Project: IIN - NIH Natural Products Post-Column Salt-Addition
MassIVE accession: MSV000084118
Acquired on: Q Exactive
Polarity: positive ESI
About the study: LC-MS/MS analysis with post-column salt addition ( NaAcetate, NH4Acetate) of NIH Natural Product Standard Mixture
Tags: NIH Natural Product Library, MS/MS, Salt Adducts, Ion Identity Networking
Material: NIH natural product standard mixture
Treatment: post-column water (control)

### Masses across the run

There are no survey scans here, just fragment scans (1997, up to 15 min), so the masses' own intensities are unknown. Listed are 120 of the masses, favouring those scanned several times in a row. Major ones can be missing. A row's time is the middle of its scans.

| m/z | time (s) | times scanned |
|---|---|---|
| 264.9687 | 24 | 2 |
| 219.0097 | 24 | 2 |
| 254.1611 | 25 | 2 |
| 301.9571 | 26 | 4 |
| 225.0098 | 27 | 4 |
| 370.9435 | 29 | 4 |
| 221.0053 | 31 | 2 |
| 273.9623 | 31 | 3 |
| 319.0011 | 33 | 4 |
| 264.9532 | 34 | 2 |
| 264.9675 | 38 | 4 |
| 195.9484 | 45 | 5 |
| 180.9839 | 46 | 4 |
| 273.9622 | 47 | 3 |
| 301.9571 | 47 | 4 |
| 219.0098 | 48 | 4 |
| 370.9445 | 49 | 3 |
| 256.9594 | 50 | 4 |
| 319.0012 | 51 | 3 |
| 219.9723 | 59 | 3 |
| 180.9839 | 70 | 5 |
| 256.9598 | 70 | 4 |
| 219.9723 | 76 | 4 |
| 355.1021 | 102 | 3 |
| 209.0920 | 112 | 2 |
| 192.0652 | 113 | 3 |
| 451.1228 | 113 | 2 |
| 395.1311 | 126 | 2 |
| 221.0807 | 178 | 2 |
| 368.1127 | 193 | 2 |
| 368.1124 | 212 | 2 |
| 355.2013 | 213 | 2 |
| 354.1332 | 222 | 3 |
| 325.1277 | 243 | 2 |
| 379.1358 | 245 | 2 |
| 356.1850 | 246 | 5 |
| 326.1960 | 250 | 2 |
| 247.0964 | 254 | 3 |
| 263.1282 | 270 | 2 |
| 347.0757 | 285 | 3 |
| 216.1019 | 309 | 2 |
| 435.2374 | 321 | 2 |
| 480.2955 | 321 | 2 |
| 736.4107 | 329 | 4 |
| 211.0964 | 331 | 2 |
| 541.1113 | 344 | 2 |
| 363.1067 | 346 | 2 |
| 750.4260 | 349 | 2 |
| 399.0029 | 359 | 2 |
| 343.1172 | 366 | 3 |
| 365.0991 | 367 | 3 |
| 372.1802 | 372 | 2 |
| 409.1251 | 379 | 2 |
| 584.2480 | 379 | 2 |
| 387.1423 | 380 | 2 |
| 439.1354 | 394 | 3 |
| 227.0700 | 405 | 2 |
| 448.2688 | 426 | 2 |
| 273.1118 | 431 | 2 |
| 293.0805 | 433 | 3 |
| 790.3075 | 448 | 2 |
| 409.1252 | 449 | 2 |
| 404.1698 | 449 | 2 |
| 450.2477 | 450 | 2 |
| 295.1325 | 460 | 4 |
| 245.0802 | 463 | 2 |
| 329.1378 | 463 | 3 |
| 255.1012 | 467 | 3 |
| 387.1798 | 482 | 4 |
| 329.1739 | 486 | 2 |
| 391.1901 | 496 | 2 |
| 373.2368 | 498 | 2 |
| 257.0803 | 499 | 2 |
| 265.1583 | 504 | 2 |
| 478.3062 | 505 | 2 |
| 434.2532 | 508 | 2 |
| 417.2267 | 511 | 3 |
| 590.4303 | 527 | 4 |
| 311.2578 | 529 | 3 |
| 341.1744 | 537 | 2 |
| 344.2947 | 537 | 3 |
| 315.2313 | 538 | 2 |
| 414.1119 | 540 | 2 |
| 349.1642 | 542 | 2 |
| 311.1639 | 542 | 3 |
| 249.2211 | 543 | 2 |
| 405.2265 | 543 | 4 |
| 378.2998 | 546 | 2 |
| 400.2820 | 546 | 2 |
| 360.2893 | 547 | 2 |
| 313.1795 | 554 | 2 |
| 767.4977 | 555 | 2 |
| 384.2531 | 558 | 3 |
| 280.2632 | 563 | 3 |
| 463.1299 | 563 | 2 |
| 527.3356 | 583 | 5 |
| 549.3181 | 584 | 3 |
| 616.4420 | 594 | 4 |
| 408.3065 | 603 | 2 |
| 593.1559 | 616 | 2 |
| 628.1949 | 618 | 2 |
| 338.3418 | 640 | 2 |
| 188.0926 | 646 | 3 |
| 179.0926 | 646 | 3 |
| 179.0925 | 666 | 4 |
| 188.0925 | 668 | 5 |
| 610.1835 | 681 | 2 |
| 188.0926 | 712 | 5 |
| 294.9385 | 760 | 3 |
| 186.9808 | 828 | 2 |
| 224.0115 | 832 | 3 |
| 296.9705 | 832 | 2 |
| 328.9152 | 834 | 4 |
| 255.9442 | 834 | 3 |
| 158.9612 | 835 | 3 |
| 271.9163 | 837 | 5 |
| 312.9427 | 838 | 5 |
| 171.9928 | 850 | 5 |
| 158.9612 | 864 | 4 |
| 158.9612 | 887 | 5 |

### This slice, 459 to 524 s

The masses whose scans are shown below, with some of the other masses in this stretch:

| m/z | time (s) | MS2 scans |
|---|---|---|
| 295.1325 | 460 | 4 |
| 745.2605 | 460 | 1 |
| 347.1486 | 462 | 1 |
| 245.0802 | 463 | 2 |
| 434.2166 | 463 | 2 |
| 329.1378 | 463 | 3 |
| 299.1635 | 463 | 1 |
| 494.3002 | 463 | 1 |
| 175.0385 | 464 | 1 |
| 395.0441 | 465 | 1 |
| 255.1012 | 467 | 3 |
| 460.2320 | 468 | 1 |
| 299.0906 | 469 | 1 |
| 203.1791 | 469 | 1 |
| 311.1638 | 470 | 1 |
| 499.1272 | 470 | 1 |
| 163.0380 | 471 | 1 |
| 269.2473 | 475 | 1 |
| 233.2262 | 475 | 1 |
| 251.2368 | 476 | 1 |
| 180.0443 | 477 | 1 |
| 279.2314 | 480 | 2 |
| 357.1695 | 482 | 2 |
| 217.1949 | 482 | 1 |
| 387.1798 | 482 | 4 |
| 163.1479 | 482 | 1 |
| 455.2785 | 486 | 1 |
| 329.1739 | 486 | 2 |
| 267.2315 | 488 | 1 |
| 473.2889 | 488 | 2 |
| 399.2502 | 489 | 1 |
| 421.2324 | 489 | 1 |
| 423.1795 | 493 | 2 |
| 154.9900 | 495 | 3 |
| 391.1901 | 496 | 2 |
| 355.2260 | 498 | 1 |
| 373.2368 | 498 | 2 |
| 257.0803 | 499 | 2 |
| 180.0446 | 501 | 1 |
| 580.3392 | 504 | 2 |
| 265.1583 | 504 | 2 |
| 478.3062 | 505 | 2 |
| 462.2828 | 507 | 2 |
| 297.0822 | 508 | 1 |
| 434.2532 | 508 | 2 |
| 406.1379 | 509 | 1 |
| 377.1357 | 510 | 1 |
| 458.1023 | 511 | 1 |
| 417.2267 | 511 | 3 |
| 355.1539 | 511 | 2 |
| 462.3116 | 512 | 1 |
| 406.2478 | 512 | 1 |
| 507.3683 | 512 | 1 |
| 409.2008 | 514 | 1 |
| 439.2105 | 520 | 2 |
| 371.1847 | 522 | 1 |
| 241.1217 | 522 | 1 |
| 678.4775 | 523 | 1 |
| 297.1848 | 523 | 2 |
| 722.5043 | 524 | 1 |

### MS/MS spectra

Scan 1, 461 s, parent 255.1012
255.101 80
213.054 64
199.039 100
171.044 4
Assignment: [M+H]+ of C16H14O3, probably 3-(alpha,alpha-dimethylallyl)psoralen, C=CC(C)(C)c1cc2cc3ccoc3cc2oc1=O. Confidence 0.74.
Ranked candidates for C16H14O3 [M+H]+:
3-(alpha,alpha-dimethylallyl)psoralen, C=CC(C)(C)c1cc2cc3ccoc3cc2oc1=O 0.74
none of these 0.26
Assigned peaks:
199.039 C12H7O3+ (loss of C4H8)
213.054 C13H9O3+ (loss of C3H6)
255.101 C16H15O3+ precursor

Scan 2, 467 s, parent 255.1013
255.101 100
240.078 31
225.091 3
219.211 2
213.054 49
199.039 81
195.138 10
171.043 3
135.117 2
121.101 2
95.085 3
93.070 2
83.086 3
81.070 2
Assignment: Composition C16H15O3+; not identified further. Confidence 1.00. Class: Coumarins and derivatives.
Assigned peaks:
171.043 C11H7O2+ (loss of C5H8O)
199.039 C12H7O3+ (loss of C4H8)
213.054 C13H9O3+ (loss of C3H6)
240.078 C15H12O3+•
255.101 C16H15O3+ precursor

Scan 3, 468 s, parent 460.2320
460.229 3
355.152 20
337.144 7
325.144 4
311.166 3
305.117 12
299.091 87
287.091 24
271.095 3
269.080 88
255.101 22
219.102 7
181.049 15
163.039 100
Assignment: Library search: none. Tentative formulas, best first: C25H34NO7+ 0.81. Under C25H34NO7+: assigned ions: 355.152 C21H23O5+, 299.091 C17H15O5+, 287.091 C16H15O5+, 269.080 C16H13O4+, 255.101 C16H15O3+, 219.102 C13H15O3+, 181.049 C9H9O4+, 163.039 C9H7O3+.

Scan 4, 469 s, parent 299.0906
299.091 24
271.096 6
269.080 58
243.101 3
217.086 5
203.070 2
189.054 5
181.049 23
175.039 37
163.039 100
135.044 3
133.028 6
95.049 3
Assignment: Composition C17H15O5+; not identified further. Confidence 0.97.
Assigned peaks:
133.028 C8H5O2+
163.039 C9H7O3+
175.039 C10H7O3+
181.049 C9H9O4+
189.054 C11H9O3+
217.086 C13H13O3+ (loss of C4H2O2)
269.080 C16H13O4+ (loss of CH2O)
271.096 C16H15O4+ (loss of CO)
299.091 C17H15O5+ precursor

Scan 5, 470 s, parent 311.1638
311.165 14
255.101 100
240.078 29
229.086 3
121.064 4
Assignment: Best ion formula, uncertain: C20H23O3+. Confidence 0.70.
Assigned peaks:
240.078 C15H12O3+•
255.101 C16H15O3+ (loss of C4H8)
311.165 C20H23O3+ precursor

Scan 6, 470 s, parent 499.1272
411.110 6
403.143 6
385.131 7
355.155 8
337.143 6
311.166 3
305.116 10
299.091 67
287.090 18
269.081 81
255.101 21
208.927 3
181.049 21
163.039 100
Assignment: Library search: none. Tentative formulas, best first: C23H23N4O7S+ 0.20.

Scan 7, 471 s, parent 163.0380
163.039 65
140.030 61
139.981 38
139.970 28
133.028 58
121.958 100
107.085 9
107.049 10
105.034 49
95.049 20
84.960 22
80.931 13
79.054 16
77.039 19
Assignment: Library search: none. Formula: undetermined. Precursor loses CH2O to 133.028, C3H2O3 to 77.039. By mass alone: 107.049 C7H7O+, 95.049 C6H7O+, 79.054 C6H7+, 77.039 C6H5+.

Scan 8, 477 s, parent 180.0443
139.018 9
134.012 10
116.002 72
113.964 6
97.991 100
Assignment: Probably not a sample metabolite as such: calcium adduct ion, CaC6H10N3O+. Confidence 0.79.

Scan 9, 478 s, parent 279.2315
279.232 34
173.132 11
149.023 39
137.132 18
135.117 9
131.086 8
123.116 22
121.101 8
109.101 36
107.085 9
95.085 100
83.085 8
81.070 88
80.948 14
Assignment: Composition C18H31O2+; not identified further. Confidence 1.00.
Assigned peaks:
81.070 C6H9+
83.085 C6H11+
95.085 C7H11+
107.085 C8H11+
109.101 C8H13+
121.101 C9H13+
123.116 C9H15+
131.086 C10H11+
135.117 C10H15+
137.132 C10H17+
279.232 C18H31O2+ precursor

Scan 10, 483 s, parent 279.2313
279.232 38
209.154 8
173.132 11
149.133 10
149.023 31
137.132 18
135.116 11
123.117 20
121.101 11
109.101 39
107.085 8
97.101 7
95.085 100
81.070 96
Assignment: Probably FA 18:3, C18H30O2, as [M+H]+. Confidence 0.83.
Assigned peaks:
81.070 C6H9+
95.085 C7H11+
97.101 C7H13+
107.085 C8H11+
109.101 C8H13+
121.101 C9H13+
123.117 C9H15+
135.116 C10H15+
137.132 C10H17+
149.133 C11H17+
209.154 C13H21O2+ (loss of C5H10)
279.232 C18H31O2+ precursor

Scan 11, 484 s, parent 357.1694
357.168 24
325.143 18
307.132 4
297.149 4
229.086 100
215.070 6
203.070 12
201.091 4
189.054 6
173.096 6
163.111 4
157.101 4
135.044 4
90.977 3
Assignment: Composition C21H25O5+; not identified further. Confidence 0.99. Class: Coumarins and derivatives.
Assigned peaks:
157.101 C12H13+
173.096 C12H13O+
189.054 C11H9O3+
203.070 C12H11O3+
215.070 C13H11O3+
229.086 C14H13O3+
325.143 C20H21O4+ (loss of CH4O)
357.168 C21H25O5+ precursor

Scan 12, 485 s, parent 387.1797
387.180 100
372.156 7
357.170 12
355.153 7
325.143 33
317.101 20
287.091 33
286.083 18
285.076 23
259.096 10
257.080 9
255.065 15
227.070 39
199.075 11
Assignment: Ion C22H27O6+, likely [M+H]+ of C22H26O6; structure open. Confidence 0.97.
Ranked candidates for C22H26O6 [M+H]+:
Gomisin L2, COc1c(O)cc2c(c1OC)-c1c(cc3c(c1OC)OCO3)CC(C)C(C)C2 0.18
(+)Gomisin-M2, COc1cc2c(c(OC)c1OC)-c1c(cc3c(c1O)OCO3)CC(C)C(C)C2 0.10
Schisanhenol B, COc1cc2c(c(O)c1OC)-c1c(cc3c(c1OC)OCO3)CC(C)C(C)C2 0.08
none of these 0.64
Assigned peaks:
199.075 C13H11O2+
227.070 C14H11O3+
255.065 C15H11O4+
257.080 C15H13O4+
259.096 C15H15O4+
285.076 C16H13O5+
286.083 C16H14O5+•
287.091 C16H15O5+
317.101 C17H17O6+ (loss of C5H10)
325.143 C20H21O4+ (loss of C2H6O2)
355.153 C21H23O5+ (loss of CH4O)
357.170 C21H25O5+ (loss of CH2O)
372.156 C21H24O6+•
387.180 C22H27O6+ precursor

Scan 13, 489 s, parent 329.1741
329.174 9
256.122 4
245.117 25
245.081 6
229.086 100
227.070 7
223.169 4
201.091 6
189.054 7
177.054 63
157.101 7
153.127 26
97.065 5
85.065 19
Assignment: Composition C20H25O4+; not identified further. Confidence 1.00.
Assigned peaks:
85.065 C5H9O+
97.065 C6H9O+
153.127 C10H17O+
157.101 C12H13+
177.054 C10H9O3+
189.054 C11H9O3+
201.091 C13H13O2+
227.070 C14H11O3+
229.086 C14H13O3+
245.081 C14H13O4+ (loss of C6H12)
245.117 C15H17O3+ (loss of C5H8O)
329.174 C20H25O4+ precursor

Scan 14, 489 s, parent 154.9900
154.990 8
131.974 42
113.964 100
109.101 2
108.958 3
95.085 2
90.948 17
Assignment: Likely inorganic or metal-containing ion. Confidence 0.80.

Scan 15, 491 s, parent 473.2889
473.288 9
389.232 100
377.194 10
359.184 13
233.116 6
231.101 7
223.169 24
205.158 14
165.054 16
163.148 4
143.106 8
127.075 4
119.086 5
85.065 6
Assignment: Composition C28H41O6+; not identified further. Confidence 0.99.
Assigned peaks:
85.065 C5H9O+
119.086 C9H11+
127.075 C7H11O2+
143.106 C8H15O2+
163.148 C12H19+
165.054 C9H9O3+
205.158 C14H21O+
223.169 C14H23O2+
231.101 C14H15O3+
233.116 C14H17O3+
359.184 C21H27O5+
377.194 C21H29O6+ (loss of C7H12)
389.232 C23H33O5+ (loss of C5H8O)
473.288 C28H41O6+ precursor

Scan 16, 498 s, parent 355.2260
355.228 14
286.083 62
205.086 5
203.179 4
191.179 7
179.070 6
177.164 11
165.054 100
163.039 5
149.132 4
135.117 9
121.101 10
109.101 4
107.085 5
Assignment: [M+H-H2O]+ of C23H32O4; a weak lead is LL-Z1272.Episilon, CC(=CCc1c(O)cc(C)c(C=O)c1O)CCC1(C)C(C)CCC(=O)C1C or something close to it. Confidence 0.60.
Ranked candidates for C23H32O4 [M+H-H2O]+:
LL-Z1272.Episilon, CC(=CCc1c(O)cc(C)c(C=O)c1O)CCC1(C)C(C)CCC(=O)C1C 0.33
none of these 0.67
Assigned peaks:
107.085 C8H11+
109.101 C8H13+
121.101 C9H13+
135.117 C10H15+
149.132 C11H17+
163.039 C9H7O3+
165.054 C9H9O3+
177.164 C13H21+
179.070 C10H11O3+
191.179 C14H23+
205.086 C12H13O3+
355.228 C23H31O3+ precursor

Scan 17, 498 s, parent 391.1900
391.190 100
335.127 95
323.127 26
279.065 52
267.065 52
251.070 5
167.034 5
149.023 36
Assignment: [M+H]+ of Erysubin F (C25H26O4); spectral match. CC(C)=CCc1cc(-c2coc3c(CC=C(C)C)c(O)ccc3c2=O)ccc1O.
Assigned peaks:
149.023 C8H5O3+
251.070 C16H11O3+
267.065 C16H11O4+
279.065 C17H11O4+
323.127 C20H19O4+ (loss of C5H8)
335.127 C21H19O4+ (loss of C4H8)
391.190 C25H27O4+ precursor

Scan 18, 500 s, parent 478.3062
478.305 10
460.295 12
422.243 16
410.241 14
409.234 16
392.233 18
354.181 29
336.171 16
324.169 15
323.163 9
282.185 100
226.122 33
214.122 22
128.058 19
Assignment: Ion C29H40N3O3+, likely [M+H]+ of C29H39N3O3; structure open. Confidence 0.98.
Ranked candidates for C29H39N3O3 [M+H]+:
C=CC(C)(C)c1[nH]c2c(CC=C(C)C)c(CC=C(C)C)ccc2c1C(O)C1NC(=O)C(C)NC1=O 0.07
29-hydroxyechinulin, C=CC(C)(C)c1[nH]c2c(CC=C(C)CO)cc(CC=C(C)C)cc2c1CC1NC(=O)C(C)NC1=O 0.04
none of these 0.89
Assigned peaks:
214.122 C14H16NO+
226.122 C15H16NO+
282.185 C19H24NO+
324.169 C19H22N3O2+
336.171 C20H22N3O2+
354.181 C20H24N3O3+
392.233 C24H30N3O2+ (loss of C5H10O)
422.243 C25H32N3O3+ (loss of C4H8)
460.295 C29H38N3O2+ (loss of H2O)
478.305 C29H40N3O3+ precursor

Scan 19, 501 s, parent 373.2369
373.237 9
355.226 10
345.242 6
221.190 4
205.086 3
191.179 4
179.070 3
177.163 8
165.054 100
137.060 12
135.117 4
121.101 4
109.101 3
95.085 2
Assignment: Comes out with scan 16, and together they fit one molecule, C23H32O4, as [M+H-H2O]+ there and [M+H]+ here. [M+H]+ of LL-Z1272.Episilon (C23H32O4); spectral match. C1(C)C(=O)CCC(C)C1(C)CCC(C)=CCc1c(O)cc(C)c(C=O)c1O.
Assigned peaks:
95.085 C7H11+
109.101 C8H13+
121.101 C9H13+
135.117 C10H15+
137.060 C8H9O2+
165.054 C9H9O3+ (*Cc1c(O)cc(C)c(C=O)c1O)
177.163 C13H21+
179.070 C10H11O3+
191.179 C14H23+
205.086 C12H13O3+ (*C(C)=CCc1c(O)cc(C)c(C=O)c1O)
221.190 C15H25O+ (*CC=C(C)CCC1(C)C(C)CCC(=O)C1C)
345.242 C22H33O3+ (loss of CO)
355.226 C23H31O3+ (loss of H2O)
373.237 C23H33O4+ precursor

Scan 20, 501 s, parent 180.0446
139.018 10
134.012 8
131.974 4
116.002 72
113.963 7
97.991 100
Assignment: Probably not a sample metabolite as such: calcium adduct ion, CaC6H10N3O+. Confidence 0.79.

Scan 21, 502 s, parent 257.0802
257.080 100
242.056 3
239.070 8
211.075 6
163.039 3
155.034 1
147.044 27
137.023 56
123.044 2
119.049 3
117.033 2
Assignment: [M+H]+, C15H12O4, O=C(C=Cc1ccc(O)cc1)c1ccc(O)cc1O, isoliquiritigenin [level 2] The isomer Liquiritigenin (O=C1CC(c2ccc(O)cc2)Oc2cc(O)ccc21) fits about as well.
Assigned peaks:
117.033 C8H5O+
119.049 C8H7O+
123.044 C7H7O2+
137.023 C7H5O3+
147.044 C9H7O2+
155.034 C7H7O4+
163.039 C9H7O3+ (loss of C6H6O)
211.075 C14H11O2+ (loss of CH2O2)
239.070 C15H11O3+ (loss of H2O)
257.080 C15H13O4+ precursor

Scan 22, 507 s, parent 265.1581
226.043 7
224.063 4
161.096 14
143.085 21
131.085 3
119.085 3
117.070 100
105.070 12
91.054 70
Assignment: Composition C19H21O+; not identified further. Confidence 1.00.
Assigned peaks:
91.054 C7H7+
105.070 C8H9+
117.070 C9H9+
143.085 C11H11+
161.096 C11H13O+

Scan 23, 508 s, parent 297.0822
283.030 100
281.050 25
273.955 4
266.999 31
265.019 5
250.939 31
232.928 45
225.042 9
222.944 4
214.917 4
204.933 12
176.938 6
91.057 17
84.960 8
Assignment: Probably not a sample metabolite as such: iron adduct ion, FeC10H25O4S+. Confidence 0.56.

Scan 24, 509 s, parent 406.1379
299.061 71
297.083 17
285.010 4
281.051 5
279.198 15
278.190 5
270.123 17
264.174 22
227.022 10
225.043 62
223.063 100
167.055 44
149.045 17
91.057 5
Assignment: Likely siloxane background ion. Confidence 0.95.

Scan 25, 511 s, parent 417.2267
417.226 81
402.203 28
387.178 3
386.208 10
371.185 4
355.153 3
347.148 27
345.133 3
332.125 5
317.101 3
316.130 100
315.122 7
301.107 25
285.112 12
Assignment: Putatively schisandrin A (C24H32O6, [M+H]+): COc1c(OC)cc2c(c1OC)-c1c(cc(OC)c(OC)c1OC)CC(C)C(C)C2 Stereochemistry is not determined.
Assigned peaks:
285.112 C17H17O4+
301.107 C17H17O5+
315.122 C18H19O5+
316.130 C18H20O5+•
317.101 C17H17O6+
345.133 C19H21O6+ (loss of C5H12)
347.148 C19H23O6+ (loss of C5H10)
355.153 C21H23O5+
371.185 C22H27O5+ (loss of C2H6O)
386.208 C23H30O5+•
402.203 C23H30O6+•
417.226 C24H33O6+ precursor

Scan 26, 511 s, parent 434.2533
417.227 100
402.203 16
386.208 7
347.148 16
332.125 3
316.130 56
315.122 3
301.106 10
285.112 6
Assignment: Appears at about the same time as scan 25, and together they fit one molecule, C24H32O6, as [M+H]+ there and [M+NH4]+ here. Level 2: schisandrin A | C24H32O6 | [M+NH4]+ | COc1cc2c(c(OC)c1OC)-c1c(cc(OC)c(OC)c1OC)CC(C)C(C)C2 Regioisomers cannot be ruled out by MS2.
Assigned peaks:
316.130 C18H20O5+•
347.148 C19H23O6+ (loss of C5H13N)
402.203 C23H30O6+•
417.227 C24H33O6+ (loss of NH3)

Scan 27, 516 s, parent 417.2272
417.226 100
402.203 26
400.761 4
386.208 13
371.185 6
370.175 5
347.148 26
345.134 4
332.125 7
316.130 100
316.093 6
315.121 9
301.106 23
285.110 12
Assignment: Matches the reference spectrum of schisandrin A. Formula C24H32O6, ion [M+H]+, structure COc1cc2c(c(OC)c1OC)-c1c(cc(OC)c(OC)c1OC)CC(C)C(C)C2. Isomers are not excluded.
Assigned peaks:
301.106 C17H17O5+
315.121 C18H19O5+
316.130 C18H20O5+•
347.148 C19H23O6+ (loss of C5H10)
371.185 C22H27O5+ (loss of C2H6O)
386.208 C23H30O5+•
402.203 C23H30O6+•
417.226 C24H33O6+ precursor

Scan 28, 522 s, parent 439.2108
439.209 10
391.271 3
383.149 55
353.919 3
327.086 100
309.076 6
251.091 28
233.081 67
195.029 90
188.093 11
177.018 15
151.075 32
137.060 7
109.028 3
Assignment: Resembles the [M+H]+ spectrum of Monotesone B (CC(C)=CCc1c(O)c(CC=C(C)C)c2c(c1O)C(=O)CC(c1cc(O)cc(O)c1)O2, m/z 425.1959); the precursor differs by +CH2. Ion C26H31O6+, neutral C26H30O6. Reads as one more CH2 (methylated form or homolog). The scaffold is a hypothesis.
Assigned peaks:
109.028 C6H5O2+
137.060 C8H9O2+
151.075 C9H11O2+
177.018 C9H5O4+
195.029 C9H7O5+
233.081 C13H13O4+
251.091 C13H15O5+
309.076 C18H13O5+
327.086 C18H15O6+
383.149 C22H23O6+ (loss of C4H8)
439.209 C26H31O6+ precursor

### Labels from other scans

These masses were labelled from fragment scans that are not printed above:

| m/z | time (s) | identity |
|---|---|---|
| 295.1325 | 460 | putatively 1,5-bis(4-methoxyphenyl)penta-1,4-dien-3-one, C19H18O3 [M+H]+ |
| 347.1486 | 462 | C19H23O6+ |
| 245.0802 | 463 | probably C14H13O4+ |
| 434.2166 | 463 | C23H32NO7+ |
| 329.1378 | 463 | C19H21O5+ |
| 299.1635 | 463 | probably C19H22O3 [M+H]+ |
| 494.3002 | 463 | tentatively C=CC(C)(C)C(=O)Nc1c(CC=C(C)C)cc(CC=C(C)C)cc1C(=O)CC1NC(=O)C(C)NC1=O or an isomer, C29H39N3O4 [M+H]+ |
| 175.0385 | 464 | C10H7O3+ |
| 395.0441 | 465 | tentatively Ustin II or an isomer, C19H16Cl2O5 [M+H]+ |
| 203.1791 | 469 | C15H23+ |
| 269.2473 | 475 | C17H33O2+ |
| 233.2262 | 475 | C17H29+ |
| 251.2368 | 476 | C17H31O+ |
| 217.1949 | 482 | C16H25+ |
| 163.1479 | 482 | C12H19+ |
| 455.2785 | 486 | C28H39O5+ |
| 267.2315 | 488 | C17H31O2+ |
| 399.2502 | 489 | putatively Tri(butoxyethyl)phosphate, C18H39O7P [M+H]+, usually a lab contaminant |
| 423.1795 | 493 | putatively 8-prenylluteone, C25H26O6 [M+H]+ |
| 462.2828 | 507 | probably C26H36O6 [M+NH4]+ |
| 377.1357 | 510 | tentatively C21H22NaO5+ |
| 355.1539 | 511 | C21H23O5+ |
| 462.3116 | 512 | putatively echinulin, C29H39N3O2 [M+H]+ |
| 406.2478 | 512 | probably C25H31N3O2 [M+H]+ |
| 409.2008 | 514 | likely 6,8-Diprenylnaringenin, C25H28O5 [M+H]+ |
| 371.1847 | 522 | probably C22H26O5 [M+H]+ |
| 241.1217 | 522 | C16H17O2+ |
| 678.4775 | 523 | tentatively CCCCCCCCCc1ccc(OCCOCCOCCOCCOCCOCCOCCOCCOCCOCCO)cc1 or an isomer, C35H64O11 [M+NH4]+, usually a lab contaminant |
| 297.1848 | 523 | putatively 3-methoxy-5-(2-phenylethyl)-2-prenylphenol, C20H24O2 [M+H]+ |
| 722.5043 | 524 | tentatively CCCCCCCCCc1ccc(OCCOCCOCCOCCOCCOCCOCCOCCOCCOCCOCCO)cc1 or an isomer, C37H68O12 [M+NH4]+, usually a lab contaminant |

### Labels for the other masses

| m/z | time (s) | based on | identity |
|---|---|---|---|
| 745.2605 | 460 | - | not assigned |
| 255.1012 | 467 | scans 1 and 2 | likely 3-(alpha,alpha-dimethylallyl)psoralen, C16H14O3 [M+H]+ |
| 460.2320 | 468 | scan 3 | not assigned |
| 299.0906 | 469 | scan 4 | C17H15O5+ |
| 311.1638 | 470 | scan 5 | tentatively C20H23O3+ |
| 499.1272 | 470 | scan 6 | not assigned |
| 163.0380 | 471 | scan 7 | not assigned |
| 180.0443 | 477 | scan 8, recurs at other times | probably a calcium adduct ion (perhaps background, or a peak's tail) |
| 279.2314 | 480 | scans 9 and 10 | likely FA 18:3, C18H30O2 [M+H]+ |
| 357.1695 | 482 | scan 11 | C21H25O5+ |
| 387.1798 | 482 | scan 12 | probably C22H26O6 [M+H]+ |
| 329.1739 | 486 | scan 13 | C20H25O4+ |
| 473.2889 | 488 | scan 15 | C28H41O6+ |
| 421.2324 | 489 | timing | probably [M+Na]+ of the molecule that gives 399.2502 (putatively Tri(butoxyethyl)phosphate), usually a lab contaminant |
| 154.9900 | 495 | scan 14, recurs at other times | probably an inorganic or metal-containing ion (perhaps background, or a peak's tail) |
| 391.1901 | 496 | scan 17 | putatively Erysubin F, C25H26O4 [M+H]+ |
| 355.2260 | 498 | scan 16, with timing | probably [M+H-H2O]+ of the molecule that gives 373.2368 (putatively LL-Z1272.Episilon) |
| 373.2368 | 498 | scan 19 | putatively LL-Z1272.Episilon, C23H32O4 [M+H]+ |
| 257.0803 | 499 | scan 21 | putatively isoliquiritigenin or an isomer, C15H12O4 [M+H]+ |
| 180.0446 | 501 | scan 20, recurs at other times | probably a calcium adduct ion (perhaps background, or a peak's tail) |
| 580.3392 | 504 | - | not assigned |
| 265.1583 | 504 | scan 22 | C19H21O+ |
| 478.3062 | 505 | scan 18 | probably C29H39N3O3 [M+H]+ |
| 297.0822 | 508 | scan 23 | probably an iron adduct ion |
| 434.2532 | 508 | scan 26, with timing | probably [M+NH4]+ of the molecule that gives 417.2267 (putatively schisandrin A) |
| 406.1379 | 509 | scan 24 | probably a siloxane background ion |
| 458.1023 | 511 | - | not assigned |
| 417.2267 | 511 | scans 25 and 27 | putatively schisandrin A, C24H32O6 [M+H]+ |
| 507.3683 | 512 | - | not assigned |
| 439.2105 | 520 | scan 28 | probably C26H30O6 [M+H]+ |

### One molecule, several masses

- At 489 s, 2 masses probably come from one molecule, putatively Tri(butoxyethyl)phosphate (C18H39O7P), usually a lab contaminant: 399.2502 [M+H]+ and 421.2324 [M+Na]+.
- At 498 s, 2 masses probably come from one molecule, putatively LL-Z1272.Episilon (C23H32O4): 373.2368 [M+H]+ and 355.2260 [M+H-H2O]+.
- At 511 s, 2 masses probably come from one molecule, putatively schisandrin A (C24H32O6): 417.2267 [M+H]+ and 434.2532 [M+NH4]+.